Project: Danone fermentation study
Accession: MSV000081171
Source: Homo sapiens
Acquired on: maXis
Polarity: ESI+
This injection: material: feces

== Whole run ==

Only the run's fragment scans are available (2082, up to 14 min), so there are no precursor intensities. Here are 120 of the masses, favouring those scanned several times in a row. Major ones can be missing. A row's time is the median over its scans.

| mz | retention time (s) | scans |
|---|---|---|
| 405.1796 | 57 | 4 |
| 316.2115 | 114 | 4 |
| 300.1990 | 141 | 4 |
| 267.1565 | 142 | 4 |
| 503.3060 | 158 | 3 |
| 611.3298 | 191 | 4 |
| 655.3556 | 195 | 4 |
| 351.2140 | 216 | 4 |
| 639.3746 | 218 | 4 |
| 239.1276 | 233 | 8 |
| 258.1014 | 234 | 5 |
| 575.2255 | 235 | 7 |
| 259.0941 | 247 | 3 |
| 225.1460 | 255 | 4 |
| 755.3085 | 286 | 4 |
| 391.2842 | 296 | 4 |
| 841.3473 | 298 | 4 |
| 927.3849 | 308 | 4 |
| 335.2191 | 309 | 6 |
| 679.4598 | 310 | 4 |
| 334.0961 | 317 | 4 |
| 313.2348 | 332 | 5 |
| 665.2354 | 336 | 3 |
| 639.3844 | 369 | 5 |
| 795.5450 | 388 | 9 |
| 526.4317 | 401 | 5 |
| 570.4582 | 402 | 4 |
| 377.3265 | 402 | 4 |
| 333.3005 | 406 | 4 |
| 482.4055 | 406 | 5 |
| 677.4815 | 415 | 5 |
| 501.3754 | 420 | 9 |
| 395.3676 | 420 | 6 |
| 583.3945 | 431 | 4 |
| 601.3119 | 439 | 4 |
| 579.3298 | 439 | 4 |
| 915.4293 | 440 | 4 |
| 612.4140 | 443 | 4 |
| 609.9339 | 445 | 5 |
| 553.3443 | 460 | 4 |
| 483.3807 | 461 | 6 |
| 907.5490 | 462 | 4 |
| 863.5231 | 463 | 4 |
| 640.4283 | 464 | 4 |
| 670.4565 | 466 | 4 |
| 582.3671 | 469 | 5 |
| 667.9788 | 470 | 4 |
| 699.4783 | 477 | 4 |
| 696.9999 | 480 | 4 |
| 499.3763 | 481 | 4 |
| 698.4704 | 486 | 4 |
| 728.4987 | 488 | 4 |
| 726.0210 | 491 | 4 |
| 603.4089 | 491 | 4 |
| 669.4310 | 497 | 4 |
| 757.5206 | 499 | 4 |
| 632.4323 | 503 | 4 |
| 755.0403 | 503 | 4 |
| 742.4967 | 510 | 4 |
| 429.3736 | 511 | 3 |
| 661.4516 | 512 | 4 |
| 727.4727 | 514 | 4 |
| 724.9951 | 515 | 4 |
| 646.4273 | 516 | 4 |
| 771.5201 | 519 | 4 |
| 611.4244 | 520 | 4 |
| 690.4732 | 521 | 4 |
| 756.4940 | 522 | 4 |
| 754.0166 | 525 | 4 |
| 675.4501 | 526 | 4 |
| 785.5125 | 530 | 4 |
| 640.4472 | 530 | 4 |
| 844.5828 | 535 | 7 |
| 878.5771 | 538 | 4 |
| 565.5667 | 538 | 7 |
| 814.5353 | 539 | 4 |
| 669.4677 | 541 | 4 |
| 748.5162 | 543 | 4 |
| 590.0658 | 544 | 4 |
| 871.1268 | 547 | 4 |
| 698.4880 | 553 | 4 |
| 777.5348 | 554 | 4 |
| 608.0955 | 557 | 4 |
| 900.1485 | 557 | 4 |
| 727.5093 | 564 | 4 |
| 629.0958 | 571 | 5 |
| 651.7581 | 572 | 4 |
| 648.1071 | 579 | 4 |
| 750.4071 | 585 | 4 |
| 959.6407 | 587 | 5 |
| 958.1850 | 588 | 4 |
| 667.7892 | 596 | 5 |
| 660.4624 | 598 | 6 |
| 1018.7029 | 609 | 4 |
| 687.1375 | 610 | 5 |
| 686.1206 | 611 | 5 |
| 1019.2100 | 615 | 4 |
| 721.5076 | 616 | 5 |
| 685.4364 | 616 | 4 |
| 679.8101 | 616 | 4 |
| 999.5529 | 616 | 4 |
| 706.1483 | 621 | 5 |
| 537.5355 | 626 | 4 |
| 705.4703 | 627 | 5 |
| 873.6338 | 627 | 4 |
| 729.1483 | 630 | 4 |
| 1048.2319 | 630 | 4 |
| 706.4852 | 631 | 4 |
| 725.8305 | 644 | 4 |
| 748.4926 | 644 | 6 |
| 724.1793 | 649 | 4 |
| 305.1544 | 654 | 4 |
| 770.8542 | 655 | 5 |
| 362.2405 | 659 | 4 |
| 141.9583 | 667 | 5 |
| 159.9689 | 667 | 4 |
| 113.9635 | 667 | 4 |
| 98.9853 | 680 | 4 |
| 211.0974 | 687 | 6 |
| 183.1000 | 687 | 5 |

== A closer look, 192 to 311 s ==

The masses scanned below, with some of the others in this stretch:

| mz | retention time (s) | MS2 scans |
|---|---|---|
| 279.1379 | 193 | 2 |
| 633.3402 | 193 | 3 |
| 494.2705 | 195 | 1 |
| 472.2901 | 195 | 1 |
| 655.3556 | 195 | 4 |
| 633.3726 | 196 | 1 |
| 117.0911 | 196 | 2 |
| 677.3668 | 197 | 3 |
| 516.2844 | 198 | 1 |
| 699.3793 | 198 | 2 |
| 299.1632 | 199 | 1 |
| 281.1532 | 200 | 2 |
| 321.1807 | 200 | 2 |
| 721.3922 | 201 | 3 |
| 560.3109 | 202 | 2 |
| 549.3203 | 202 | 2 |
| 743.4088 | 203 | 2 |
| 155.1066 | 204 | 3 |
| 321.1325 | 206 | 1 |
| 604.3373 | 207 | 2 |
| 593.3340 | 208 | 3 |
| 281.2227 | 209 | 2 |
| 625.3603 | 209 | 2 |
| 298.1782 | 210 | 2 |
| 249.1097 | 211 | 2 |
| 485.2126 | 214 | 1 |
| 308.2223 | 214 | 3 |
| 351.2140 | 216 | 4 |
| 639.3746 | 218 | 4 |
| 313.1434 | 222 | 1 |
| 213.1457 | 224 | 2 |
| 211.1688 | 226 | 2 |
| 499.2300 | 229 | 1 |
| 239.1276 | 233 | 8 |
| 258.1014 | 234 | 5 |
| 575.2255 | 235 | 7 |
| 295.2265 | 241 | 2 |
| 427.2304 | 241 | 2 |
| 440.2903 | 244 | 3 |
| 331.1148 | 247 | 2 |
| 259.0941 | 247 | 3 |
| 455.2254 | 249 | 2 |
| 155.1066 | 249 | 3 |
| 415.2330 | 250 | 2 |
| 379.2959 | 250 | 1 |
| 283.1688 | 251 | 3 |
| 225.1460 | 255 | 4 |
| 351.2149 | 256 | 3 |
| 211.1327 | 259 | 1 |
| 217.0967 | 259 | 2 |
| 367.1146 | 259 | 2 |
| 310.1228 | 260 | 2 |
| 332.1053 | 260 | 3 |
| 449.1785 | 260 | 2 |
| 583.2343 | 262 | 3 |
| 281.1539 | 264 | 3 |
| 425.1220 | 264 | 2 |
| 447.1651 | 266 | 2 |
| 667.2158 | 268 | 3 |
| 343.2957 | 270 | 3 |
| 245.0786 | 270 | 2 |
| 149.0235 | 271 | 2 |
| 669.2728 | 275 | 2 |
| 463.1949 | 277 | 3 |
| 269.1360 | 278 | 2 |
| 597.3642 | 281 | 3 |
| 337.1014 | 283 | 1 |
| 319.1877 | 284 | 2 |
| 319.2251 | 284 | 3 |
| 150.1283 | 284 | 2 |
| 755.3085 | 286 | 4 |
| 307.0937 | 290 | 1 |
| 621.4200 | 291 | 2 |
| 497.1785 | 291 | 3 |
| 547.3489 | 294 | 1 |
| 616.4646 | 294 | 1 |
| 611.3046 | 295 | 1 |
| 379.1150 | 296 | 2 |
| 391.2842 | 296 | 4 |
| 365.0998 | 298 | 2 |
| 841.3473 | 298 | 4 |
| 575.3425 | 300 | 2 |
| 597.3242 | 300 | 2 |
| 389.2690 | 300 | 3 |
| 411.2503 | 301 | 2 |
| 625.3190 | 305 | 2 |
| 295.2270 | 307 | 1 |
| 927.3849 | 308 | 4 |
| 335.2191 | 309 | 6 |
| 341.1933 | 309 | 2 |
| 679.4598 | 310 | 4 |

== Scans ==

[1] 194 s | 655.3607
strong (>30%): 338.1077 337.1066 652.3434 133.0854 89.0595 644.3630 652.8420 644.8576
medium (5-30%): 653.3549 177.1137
Low-mass fragments fit 89.0595 C4H9O2+. Possible markers: 89.0595 (polyethylene glycol unit).

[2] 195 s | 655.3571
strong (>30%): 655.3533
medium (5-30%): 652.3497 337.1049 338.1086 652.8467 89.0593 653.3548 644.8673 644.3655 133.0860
Low-mass fragments fit 133.0860 C6H13O3+, 89.0593 C4H9O2+. Possible markers: 133.0860 (polyethylene glycol unit), 89.0593 (polyethylene glycol unit).

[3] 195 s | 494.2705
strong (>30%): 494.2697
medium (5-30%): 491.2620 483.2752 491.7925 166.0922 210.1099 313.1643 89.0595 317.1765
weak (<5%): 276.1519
Ion formula probably C24H41NNaO8+. Another ion of the same compound would help confirm this.

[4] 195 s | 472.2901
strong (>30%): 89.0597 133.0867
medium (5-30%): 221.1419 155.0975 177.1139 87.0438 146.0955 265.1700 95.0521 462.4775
Ion formula probably C24H42NO8+. Estimated probability 0.83.

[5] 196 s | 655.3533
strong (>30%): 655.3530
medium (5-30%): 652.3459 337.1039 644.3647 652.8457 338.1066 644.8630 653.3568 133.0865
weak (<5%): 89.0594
Ion formula probably C28H56NaO15+. Another ion of the same compound would help confirm this.

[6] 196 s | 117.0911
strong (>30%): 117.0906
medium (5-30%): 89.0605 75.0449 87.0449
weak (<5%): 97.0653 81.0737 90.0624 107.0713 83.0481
Losses from the precursor: C2H4 to 89.0605, C3H6 to 75.0449. C6H13O2+; most likely C6H12O2 as [M+H]+. No structure assigned. This scan alone may not settle the call. Estimated probability 0.93.
Candidates for C6H12O2 [M+H]+, with the chance of each:
  0.25 hexanoate, CCCCCC(=O)O
  0.09 2-Methylvaleric Acid, CCCC(C)C(=O)O
  0.06 CCC(C)CC(=O)O
  0.05 2-ethylbutyric acid, CCC(CC)C(=O)O
  0.05 4-Methylvaleric acid, CC(C)CCC(=O)O
  0.50 something else

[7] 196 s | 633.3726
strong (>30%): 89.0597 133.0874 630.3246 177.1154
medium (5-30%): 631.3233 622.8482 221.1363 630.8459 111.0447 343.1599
Ion formula probably C28H57O15+. This scan alone may not settle the call.

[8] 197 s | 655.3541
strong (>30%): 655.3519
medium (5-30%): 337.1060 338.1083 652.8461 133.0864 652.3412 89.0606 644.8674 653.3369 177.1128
Ion formula probably C28H56NaO15+. Another ion of the same compound would help confirm this.

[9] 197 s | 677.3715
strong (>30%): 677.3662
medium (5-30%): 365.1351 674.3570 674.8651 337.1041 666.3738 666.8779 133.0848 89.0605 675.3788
Low-mass fragments fit 89.0605 C4H9O2+. Possible markers: 89.0605 (polyethylene glycol unit).

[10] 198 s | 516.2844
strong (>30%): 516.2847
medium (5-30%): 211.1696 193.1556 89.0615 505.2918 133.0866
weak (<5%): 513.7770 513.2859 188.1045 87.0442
Low-mass fragments fit 133.0866 C6H13O3+, 87.0442 C4H7O2+. Possible markers: 133.0866 (polyethylene glycol unit).

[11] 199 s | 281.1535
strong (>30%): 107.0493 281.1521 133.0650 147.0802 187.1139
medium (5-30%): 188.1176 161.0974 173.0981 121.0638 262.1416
Composition C19H21O2+; not identified further. This scan alone may not settle the call. Estimated probability 0.92.

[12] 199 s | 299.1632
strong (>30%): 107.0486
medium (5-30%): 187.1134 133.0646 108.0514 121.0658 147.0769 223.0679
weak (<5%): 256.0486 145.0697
C19H23O3+; most likely C19H22O3 as [M+H]+. No structure assigned. This scan alone may not settle the call. Estimated probability 0.75.

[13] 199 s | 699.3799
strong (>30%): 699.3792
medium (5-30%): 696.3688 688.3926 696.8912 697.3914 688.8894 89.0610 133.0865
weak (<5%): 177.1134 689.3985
Low-mass fragments fit 133.0865 C6H13O3+. Possible markers: 133.0865 (polyethylene glycol unit).

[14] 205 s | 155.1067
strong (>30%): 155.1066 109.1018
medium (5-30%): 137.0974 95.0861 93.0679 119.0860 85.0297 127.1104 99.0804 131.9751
Losses from the precursor: 2 H2O to 119.0860, CH2O2 to 109.1018, C2H4O2 to 95.0861. Composition C9H15O2+; not identified further. This scan alone may not settle the call.

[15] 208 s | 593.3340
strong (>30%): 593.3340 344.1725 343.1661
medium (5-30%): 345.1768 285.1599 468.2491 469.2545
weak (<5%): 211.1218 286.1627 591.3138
C33H45N4O6+; most likely C33H44N4O6 as [M+H]+. No structure assigned. Estimated probability 0.85.
Candidates for C33H44N4O6 [M+H]+, with the chance of each:
  0.12 CCC1=C(C)C(=O)NC1CC1=NC(=Cc2[nH]c(CC3NC(=O)C(CC)C3C)c(C)c2CCC(=O)O)C(CCC(=O)O)=C1C (in silico)
  0.04 CCC=C(C)C(Cc1[nH]c(C=C2N=C(CC3NC(=O)C(C)=C3CC)C(C)=C2CCC(=O)O)c(CCC(=O)O)c1C)NC=O
  0.84 something else

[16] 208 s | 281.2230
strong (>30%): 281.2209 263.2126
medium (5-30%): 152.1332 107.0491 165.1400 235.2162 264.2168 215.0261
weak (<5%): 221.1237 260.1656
Losses from the precursor: H2O to 263.2126, CH2O2 to 235.2162. Assigned product ions: 263.2126 C16H27N2O+, 107.0491 C7H7O+. Ion formula probably C16H29N2O2+. Estimated probability 0.83.

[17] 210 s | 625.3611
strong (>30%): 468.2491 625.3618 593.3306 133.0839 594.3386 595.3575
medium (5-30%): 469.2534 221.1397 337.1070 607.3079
C34H49N4O7+; most likely C34H48N4O7 as [M+H]+. No structure assigned. This scan alone may not settle the call. Estimated probability 0.86.

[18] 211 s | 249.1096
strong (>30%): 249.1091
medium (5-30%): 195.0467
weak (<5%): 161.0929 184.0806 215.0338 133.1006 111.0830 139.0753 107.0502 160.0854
Ion formula probably C12H18NaO4+. This scan alone may not settle the call.

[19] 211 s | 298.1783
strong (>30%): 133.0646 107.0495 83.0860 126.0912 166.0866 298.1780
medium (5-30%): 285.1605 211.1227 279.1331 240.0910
Ion formula probably C19H24NO2+. This scan alone may not settle the call. Estimated probability 0.65.

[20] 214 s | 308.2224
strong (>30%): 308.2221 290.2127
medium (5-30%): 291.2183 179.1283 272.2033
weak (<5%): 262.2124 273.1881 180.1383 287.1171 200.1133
Losses from the precursor: H2O to 290.2127. Ion formula probably C18H30NO3+. Estimated probability 0.83.

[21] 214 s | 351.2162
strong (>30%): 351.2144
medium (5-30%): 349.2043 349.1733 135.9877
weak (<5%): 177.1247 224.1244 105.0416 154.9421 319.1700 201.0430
Ion formula probably C20H31O5+. This scan alone may not settle the call.

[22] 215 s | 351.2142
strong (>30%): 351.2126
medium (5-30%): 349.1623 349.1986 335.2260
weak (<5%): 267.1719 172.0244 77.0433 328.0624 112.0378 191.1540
No annotation.

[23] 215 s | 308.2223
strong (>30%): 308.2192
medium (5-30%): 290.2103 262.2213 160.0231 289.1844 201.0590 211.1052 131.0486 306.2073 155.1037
Losses from the precursor: H2O to 290.2103.

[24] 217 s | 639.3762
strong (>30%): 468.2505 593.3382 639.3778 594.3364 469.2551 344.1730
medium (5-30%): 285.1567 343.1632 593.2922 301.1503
C35H51N4O7+; most likely C35H50N4O7 as [M+H]+. No structure assigned. Estimated probability 0.89.

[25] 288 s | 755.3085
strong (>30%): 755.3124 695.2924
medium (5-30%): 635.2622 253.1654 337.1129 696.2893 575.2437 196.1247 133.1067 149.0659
Losses from the precursor: C6H12O6 to 575.2437. Composition C34H52NaO17+; not identified further. This scan alone may not settle the call.

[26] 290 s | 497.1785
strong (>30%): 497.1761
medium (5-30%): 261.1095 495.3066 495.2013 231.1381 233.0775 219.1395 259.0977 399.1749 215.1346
Ion formula probably C25H30NaO9+. This scan alone may not settle the call.

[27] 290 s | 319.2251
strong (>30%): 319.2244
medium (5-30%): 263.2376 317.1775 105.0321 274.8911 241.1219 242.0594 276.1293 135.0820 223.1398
Ion formula probably C20H31O3+. This scan alone may not settle the call.

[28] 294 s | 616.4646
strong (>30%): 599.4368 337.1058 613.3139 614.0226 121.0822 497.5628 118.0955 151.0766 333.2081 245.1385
Losses from the precursor: NH3 to 599.4368. Ion formula probably C30H66NO11+. Another ion of the same compound would help confirm this. Some main peaks are unassigned, so the spectrum may be mixed.

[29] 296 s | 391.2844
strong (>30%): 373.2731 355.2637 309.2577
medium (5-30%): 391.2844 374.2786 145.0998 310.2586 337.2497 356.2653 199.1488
Losses from the precursor: H2O to 373.2731, 2 H2O to 355.2637. Composition C24H39O4+; not identified further. This scan alone may not settle the call. Estimated probability 0.97.

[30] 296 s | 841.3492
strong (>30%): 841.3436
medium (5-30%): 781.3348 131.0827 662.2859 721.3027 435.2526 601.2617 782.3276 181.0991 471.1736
Ion formula probably C38H58NaO19+. This scan alone may not settle the call. Estimated probability 0.81.

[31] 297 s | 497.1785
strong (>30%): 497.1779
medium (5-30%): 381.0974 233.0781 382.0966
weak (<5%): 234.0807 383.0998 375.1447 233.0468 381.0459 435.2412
Ion formula probably C25H30NaO9+. This scan alone may not settle the call.

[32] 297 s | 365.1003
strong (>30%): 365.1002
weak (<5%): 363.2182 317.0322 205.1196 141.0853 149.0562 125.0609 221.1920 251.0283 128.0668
Ion formula probably C19H18NaO6+. This scan alone may not settle the call.

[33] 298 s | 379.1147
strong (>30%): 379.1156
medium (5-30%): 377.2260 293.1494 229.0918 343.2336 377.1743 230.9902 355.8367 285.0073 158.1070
Ion formula probably C20H20NaO6+.

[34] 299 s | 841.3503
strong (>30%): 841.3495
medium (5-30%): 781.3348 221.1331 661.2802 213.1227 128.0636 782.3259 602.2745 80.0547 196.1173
Ion formula probably C38H58NaO19+. This scan alone may not settle the call.

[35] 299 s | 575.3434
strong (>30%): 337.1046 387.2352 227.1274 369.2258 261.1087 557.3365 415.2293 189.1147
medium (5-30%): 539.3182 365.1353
Ion formula probably C29H51O11+. This scan alone may not settle the call.

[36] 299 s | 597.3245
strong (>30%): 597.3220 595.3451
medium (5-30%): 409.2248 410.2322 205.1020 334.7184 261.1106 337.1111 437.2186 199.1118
Composition C29H50NaO11+; not identified further. This scan alone may not settle the call.

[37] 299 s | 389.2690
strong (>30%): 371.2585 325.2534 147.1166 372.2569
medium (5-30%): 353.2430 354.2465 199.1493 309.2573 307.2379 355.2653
Losses from the precursor: H2O to 371.2585, CH2O2 + H2O to 325.2534. Composition C24H37O4+; not identified further. This scan alone may not settle the call. Estimated probability 0.96.
Candidates for C24H36O4 [M+H]+, with the chance of each:
  0.28 3,12-Diketocholanic acid, CC(CCC(=O)O)C1CCC2C3CCC4CC(=O)CCC4(C)C3CC(=O)C12C
  0.72 something else

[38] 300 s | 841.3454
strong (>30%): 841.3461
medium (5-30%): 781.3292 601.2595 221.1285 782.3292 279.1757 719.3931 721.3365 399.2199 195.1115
Ion formula probably C38H58NaO19+. This scan alone may not settle the call. Estimated probability 0.81.

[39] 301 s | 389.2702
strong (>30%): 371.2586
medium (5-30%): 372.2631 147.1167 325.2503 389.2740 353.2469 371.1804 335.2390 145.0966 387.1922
Losses from the precursor: H2O to 371.2586, 3 H2O to 335.2390. C24H37O4+; most likely C24H36O4 as [M+H]+. No structure assigned. Estimated probability 0.76.
Candidates for C24H36O4 [M+H]+, with the chance of each:
  0.22 3,12-Diketocholanic acid, CC(CCC(=O)O)C1CCC2C3CCC4CC(=O)CCC4(C)C3CC(=O)C12C
  0.12 7,12-Dioxo-5beta-cholan-24-oic acid, CC(CCC(=O)O)C1CCC2C3C(=O)CC4CCCCC4(C)C3CC(=O)C12C
  0.11 3beta-Hydroxy-11-oxo-5beta-chol-8-en-24-oic Acid, CC(CCC(=O)O)C1CCC2C3=C(C(=O)CC21C)C1(C)CCC(O)CC1CC3
  0.05 3alpha-Hydroxy-15-oxo-5beta-chol-8-en-24-oic Acid, CC(CCC(=O)O)C1CC(=O)C2C3=C(CCC21C)C1(C)CCC(O)CC1CC3
  0.50 something else

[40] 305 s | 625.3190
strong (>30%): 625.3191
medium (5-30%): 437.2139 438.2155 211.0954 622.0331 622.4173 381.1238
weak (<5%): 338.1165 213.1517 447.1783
Ion formula probably C30H50NaO12+. This scan alone may not settle the call.

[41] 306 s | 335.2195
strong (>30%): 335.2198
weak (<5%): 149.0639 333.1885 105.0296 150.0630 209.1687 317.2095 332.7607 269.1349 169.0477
Losses from the precursor: H2O to 317.2095. Ion formula probably C18H32NaO4+. This scan alone may not settle the call.

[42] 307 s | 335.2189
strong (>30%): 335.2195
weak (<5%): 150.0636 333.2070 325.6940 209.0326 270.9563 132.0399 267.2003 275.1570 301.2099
Composition C18H32NaO4+; not identified further. This scan alone may not settle the call.

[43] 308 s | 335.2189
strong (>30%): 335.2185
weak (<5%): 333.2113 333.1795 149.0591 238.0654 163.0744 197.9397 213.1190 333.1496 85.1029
Composition C18H32NaO4+; not identified further. This scan alone may not settle the call.

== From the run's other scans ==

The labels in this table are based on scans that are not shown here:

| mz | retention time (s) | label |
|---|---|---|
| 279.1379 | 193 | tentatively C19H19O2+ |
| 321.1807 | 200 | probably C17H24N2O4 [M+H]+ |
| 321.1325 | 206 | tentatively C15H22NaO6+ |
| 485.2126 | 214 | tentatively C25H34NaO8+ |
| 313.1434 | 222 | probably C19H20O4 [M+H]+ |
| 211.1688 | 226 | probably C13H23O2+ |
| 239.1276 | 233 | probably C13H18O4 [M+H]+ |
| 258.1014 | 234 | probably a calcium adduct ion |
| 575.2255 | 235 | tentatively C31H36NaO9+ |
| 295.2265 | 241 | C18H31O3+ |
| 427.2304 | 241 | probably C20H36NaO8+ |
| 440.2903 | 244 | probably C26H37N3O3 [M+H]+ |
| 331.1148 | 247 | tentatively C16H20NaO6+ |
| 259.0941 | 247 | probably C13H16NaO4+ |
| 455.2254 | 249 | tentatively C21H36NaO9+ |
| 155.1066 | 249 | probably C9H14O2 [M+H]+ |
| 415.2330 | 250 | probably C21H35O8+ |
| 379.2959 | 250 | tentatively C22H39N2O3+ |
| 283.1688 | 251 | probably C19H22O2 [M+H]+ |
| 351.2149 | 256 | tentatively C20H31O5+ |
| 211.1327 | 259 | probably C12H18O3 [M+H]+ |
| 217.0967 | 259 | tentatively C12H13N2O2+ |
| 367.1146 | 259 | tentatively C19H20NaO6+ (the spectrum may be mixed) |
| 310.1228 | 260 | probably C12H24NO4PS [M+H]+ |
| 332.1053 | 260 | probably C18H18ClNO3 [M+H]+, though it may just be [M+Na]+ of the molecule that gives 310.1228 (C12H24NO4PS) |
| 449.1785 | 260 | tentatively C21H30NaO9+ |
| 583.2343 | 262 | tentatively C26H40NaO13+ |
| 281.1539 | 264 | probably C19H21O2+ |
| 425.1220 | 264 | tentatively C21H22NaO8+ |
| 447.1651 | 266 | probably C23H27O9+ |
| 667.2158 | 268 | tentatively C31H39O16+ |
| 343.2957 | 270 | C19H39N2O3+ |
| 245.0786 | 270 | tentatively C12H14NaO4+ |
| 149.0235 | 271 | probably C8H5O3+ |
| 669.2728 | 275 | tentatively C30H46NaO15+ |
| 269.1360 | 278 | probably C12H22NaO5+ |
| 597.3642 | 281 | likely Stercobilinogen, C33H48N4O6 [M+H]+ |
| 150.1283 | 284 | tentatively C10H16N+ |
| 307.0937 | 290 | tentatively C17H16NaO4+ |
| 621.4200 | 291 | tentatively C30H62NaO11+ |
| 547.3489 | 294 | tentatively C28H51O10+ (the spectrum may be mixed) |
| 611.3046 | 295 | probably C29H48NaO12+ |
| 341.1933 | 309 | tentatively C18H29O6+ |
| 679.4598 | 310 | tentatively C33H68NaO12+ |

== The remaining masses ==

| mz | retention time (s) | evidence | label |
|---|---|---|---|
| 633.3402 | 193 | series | probably a PEG-type polymer or detergent, in a series 44.026 Da apart in neutral mass |
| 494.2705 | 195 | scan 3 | tentatively C24H41NNaO8+, in a PEG-type series, so probably a contaminant |
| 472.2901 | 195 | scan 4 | tentatively C24H42NO8+ |
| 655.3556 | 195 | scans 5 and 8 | tentatively C28H56NaO15+, in a PEG-type series, so probably a contaminant |
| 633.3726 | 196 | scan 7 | tentatively C28H57O15+ |
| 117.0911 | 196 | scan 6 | probably C6H12O2 [M+H]+ |
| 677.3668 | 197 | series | probably a PEG-type polymer or detergent, in a series 44.026 Da apart in neutral mass |
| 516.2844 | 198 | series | probably a PEG-type polymer or detergent, in a series 44.026 Da apart in neutral mass |
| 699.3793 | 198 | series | probably a PEG-type polymer or detergent, in a series 44.026 Da apart in neutral mass |
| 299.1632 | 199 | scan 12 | probably C19H22O3 [M+H]+ |
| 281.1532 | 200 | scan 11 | probably C19H21O2+ |
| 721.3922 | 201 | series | probably a PEG-type polymer or detergent, in a series 44.026 Da apart in neutral mass |
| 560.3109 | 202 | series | probably a PEG-type polymer or detergent, in a series 44.026 Da apart in neutral mass |
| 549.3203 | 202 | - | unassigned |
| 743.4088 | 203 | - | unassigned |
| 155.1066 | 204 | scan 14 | probably C9H15O2+ |
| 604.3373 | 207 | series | probably a PEG-type polymer or detergent, in a series 44.026 Da apart in neutral mass |
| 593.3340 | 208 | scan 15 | probably C33H44N4O6 [M+H]+ |
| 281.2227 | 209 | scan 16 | tentatively C16H29N2O2+ |
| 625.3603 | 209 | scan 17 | probably C34H48N4O7 [M+H]+ |
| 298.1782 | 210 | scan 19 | tentatively C19H24NO2+ |
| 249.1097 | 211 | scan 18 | tentatively C12H18NaO4+ |
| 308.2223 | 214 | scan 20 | tentatively C18H30NO3+ |
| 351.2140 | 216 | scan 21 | tentatively C20H31O5+ |
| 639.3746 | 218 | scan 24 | probably C35H50N4O7 [M+H]+ |
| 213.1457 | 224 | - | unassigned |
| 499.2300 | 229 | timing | probably [2M+Na]+ of the molecule that gives 239.1276 (C13H18O4) |
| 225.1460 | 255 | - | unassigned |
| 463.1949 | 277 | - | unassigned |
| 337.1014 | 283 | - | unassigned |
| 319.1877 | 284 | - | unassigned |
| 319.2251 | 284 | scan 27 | tentatively C20H31O3+ |
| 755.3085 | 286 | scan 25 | probably C34H52NaO17+ |
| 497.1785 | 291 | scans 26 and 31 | tentatively C25H30NaO9+ |
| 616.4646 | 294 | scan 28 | tentatively C30H66NO11+ (the spectrum may be mixed) |
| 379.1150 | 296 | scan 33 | tentatively C20H20NaO6+ |
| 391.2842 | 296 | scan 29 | probably C24H39O4+ |
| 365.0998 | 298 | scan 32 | tentatively C19H18NaO6+ |
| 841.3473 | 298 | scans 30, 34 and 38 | tentatively C38H58NaO19+ |
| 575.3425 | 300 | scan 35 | tentatively C29H51O11+ |
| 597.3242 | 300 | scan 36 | probably C29H50NaO11+ |
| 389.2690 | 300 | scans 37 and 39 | probably C24H36O4 [M+H]+ |
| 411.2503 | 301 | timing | probably [M+Na]+ of the molecule that gives 389.2690 (C24H36O4) |
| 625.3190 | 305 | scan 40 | tentatively C30H50NaO12+ |
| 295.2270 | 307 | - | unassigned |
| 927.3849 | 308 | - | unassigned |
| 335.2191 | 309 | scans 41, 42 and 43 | tentatively C18H32NaO4+ |

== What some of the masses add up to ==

- At 233 s, 2 masses probably come from one molecule, C13H18O4: 239.1276 [M+H]+ and 499.2300 [2M+Na]+.
- At 300 s, 2 masses probably come from one molecule, C24H36O4: 389.2690 [M+H]+ and 411.2503 [M+Na]+.